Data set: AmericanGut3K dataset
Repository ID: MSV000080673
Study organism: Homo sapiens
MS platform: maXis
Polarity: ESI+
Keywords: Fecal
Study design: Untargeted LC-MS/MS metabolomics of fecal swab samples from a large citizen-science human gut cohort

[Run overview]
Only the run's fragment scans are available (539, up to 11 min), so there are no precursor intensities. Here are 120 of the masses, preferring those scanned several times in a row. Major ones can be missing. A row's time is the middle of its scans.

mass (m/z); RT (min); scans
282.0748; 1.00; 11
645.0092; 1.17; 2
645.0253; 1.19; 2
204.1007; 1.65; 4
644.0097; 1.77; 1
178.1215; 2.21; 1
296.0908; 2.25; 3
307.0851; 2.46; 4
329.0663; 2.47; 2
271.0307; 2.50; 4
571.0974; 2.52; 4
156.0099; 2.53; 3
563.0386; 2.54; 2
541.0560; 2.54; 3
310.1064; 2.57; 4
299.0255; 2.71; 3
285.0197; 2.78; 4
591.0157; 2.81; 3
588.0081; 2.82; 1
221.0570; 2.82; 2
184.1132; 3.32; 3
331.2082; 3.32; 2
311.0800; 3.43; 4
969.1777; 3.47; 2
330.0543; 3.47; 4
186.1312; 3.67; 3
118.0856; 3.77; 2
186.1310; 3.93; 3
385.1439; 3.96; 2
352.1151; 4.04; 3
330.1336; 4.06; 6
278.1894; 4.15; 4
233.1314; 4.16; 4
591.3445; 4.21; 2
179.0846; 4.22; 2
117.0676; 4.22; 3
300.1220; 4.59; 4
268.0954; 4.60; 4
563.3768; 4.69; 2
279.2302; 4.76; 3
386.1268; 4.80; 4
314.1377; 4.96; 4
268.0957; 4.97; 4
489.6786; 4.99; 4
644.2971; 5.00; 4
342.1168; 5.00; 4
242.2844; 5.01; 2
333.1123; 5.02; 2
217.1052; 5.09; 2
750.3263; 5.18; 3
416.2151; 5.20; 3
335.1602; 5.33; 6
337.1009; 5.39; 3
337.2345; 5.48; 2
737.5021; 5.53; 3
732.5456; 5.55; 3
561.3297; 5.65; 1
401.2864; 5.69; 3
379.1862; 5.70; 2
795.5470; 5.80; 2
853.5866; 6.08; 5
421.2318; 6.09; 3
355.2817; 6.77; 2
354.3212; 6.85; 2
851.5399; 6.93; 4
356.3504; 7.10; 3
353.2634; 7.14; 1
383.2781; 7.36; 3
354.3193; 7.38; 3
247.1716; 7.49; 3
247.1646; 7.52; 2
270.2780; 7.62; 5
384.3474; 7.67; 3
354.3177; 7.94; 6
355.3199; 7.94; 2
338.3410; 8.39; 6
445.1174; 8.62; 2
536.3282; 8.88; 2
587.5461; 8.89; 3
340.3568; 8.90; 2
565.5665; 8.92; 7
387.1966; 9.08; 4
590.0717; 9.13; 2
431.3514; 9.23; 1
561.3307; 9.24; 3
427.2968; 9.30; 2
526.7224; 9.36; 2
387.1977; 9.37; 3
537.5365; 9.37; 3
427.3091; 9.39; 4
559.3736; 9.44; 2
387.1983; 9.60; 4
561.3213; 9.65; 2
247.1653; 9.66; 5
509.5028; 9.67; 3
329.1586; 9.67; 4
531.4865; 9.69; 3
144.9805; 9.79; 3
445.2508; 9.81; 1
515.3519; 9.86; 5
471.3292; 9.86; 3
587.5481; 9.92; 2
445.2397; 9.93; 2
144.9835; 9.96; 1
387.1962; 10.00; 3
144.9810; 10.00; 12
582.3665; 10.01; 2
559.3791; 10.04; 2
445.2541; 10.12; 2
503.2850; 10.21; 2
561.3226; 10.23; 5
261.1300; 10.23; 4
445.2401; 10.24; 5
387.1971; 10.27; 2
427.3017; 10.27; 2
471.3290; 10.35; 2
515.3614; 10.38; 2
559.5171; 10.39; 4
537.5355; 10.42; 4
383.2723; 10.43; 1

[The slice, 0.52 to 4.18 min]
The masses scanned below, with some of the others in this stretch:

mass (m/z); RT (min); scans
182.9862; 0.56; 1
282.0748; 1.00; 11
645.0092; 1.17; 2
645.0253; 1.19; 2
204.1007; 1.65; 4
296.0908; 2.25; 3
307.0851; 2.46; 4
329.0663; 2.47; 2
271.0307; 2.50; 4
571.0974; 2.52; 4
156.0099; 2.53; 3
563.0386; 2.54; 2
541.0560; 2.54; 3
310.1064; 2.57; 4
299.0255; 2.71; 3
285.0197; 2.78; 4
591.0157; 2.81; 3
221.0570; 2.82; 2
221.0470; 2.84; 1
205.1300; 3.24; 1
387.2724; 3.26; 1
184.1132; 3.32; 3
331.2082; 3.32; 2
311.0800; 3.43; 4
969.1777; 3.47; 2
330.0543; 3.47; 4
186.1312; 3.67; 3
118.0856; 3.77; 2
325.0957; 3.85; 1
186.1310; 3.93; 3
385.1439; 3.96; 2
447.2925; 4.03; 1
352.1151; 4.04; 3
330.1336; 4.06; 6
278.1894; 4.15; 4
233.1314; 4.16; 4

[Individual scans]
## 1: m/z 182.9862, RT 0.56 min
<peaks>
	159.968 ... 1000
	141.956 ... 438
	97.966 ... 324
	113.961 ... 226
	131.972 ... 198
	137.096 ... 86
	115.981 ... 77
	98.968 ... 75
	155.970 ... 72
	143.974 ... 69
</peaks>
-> Reads as inorganic or metal-containing ion.

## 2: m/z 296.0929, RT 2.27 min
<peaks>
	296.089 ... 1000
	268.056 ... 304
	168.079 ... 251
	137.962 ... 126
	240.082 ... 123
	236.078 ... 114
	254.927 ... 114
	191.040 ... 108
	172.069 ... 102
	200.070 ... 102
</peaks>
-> Ion formula probably C17H14NO4+. A better scan would help confirm this.

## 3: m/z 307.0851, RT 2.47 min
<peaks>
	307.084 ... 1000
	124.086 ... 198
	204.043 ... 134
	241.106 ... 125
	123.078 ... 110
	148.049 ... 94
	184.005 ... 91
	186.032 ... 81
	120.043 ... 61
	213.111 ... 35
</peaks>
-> Assigned ions: 204.043 C6H10N3O3S+, 184.005 C7H6NO3S+, 148.049 C7H6N3O+, 124.086 C6H10N3+. Tentatively Cc1cc(C)nc(NS(=O)(=O)c2ccc(NC=O)cc2)n1 (C13H14N4O3S, [M+H]+). Class: Benzene and substituted derivatives.
Possible structures for C13H14N4O3S [M+H]+ (probability): Cc1cc(C)nc(NS(=O)(=O)c2ccc(NC=O)cc2)n1 0.70; other 0.30

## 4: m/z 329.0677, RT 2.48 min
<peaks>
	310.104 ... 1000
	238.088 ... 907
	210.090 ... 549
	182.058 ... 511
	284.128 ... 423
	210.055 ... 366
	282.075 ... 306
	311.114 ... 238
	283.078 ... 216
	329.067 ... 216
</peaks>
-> Comes out with scan 3, and together they fit one molecule, C13H14N4O3S, as [M+H]+ there and [M+Na]+ here. So this ion is probably C13H14N4NaO3S+.

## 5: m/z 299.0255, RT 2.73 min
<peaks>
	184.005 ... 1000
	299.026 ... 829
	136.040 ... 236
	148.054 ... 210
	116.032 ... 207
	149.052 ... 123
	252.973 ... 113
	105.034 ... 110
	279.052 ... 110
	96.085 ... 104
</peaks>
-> Assigned product ions: 252.973 C9H5N2O3S2+, 105.034 C7H5O+. Ion formula probably C10H11N4O3S2+.

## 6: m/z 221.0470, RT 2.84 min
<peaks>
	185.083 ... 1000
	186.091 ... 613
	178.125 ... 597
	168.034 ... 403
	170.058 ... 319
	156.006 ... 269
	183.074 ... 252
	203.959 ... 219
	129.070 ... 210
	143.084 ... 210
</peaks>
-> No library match. Formula: undetermined. By mass alone: 129.070 C10H9+.

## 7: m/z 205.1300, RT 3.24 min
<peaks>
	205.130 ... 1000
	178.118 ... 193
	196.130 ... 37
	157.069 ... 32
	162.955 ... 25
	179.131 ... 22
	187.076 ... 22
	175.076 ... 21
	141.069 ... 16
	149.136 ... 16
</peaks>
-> Ion formula probably C10H18N2NaO+. A better scan would help confirm this.

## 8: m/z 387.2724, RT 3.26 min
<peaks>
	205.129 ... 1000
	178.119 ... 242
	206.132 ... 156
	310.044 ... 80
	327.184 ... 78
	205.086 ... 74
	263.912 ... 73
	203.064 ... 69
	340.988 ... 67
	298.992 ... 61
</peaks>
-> Ion formula probably C20H36N4NaO2+. A better scan would help confirm this.

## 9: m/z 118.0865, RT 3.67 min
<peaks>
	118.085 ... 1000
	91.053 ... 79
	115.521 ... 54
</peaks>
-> Ion formula probably C5H12NO2+. A better scan would help confirm this.

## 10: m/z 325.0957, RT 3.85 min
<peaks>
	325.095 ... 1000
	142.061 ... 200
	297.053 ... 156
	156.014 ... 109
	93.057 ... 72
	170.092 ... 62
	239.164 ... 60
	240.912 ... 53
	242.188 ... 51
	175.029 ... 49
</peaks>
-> The ion is C13H17N4O4S+. A better scan would help confirm this.

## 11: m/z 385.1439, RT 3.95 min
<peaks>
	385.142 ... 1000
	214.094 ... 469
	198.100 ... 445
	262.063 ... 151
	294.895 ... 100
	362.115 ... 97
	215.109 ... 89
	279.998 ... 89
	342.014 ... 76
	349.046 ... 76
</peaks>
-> The ion is C18H21N6O2S+. A better scan would help confirm this.

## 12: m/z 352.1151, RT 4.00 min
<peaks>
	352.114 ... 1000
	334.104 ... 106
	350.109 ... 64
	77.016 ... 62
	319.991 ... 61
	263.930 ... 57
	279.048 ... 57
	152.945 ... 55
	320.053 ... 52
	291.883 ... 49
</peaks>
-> Ion formula probably C18H19NNaO5+. This ion alone may not settle the call.

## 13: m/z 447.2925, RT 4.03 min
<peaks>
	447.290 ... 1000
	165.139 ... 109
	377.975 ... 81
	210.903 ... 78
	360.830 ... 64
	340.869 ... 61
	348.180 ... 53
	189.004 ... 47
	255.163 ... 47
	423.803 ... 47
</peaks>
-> Ion formula probably C21H44NaO8+. This ion alone may not settle the call.

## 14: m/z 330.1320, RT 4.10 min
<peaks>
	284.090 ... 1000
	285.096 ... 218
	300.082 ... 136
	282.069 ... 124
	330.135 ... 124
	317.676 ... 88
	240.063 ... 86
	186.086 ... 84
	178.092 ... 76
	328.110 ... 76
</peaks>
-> C18H20NO5+; most likely C18H19NO5 as [M+H]+. No structure assigned. A better scan would help confirm this.

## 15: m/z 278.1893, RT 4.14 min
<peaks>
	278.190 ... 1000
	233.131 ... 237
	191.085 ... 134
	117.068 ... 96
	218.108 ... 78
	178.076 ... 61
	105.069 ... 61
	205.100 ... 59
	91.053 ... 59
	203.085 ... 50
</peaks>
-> Ion formula probably C20H24N+. A better scan would help confirm this.

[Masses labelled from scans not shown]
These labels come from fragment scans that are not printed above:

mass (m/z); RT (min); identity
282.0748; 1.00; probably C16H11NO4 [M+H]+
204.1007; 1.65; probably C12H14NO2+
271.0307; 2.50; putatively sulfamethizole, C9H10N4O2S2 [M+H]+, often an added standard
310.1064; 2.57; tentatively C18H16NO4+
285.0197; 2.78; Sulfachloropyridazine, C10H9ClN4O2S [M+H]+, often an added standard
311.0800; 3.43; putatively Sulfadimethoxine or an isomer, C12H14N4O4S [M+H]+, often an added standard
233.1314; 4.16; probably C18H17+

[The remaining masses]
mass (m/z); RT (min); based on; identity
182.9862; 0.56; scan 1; probably an inorganic or metal-containing ion
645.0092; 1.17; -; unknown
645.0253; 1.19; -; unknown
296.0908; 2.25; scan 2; tentatively C17H14NO4+
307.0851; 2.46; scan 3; tentatively Cc1cc(C)nc(NS(=O)(=O)c2ccc(NC=O)cc2)n1, C13H14N4O3S [M+H]+
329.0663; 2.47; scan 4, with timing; probably [M+Na]+ of the molecule that gives 307.0851 (tentatively Cc1cc(C)nc(NS(=O)(=O)c2ccc(NC=O)cc2)n1)
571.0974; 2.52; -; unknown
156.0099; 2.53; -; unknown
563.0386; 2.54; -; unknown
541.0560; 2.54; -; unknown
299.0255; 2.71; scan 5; tentatively C10H11N4O3S2+
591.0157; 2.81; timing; probably [2M+Na]+ of the molecule that gives 285.0197 (Sulfachloropyridazine), often an added standard
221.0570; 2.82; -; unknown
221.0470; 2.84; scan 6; unknown
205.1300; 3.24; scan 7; tentatively C10H18N2NaO+
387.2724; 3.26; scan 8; tentatively C20H36N4NaO2+
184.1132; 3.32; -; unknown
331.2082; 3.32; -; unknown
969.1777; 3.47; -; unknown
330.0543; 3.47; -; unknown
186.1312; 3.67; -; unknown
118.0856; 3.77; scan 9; tentatively C5H12NO2+
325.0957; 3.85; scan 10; probably C13H17N4O4S+
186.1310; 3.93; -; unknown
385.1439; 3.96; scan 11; probably C18H21N6O2S+
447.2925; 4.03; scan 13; tentatively C21H44NaO8+
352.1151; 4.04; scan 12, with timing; probably [M+Na]+ of the molecule that gives 330.1336 (C18H19NO5)
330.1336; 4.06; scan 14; probably C18H19NO5 [M+H]+
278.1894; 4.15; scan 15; tentatively C20H24N+

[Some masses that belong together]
- At 2.46 min, 2 masses probably come from one molecule, tentatively Cc1cc(C)nc(NS(=O)(=O)c2ccc(NC=O)cc2)n1 (C13H14N4O3S): 307.0851 [M+H]+ and 329.0663 [M+Na]+.
- At 2.78 min, 2 masses probably come from one molecule, Sulfachloropyridazine (C10H9ClN4O2S), often an added standard: 285.0197 [M+H]+ and 591.0157 [2M+Na]+.
- At 4.06 min, 2 masses probably come from one molecule, C18H19NO5: 330.1336 [M+H]+ and 352.1151 [M+Na]+.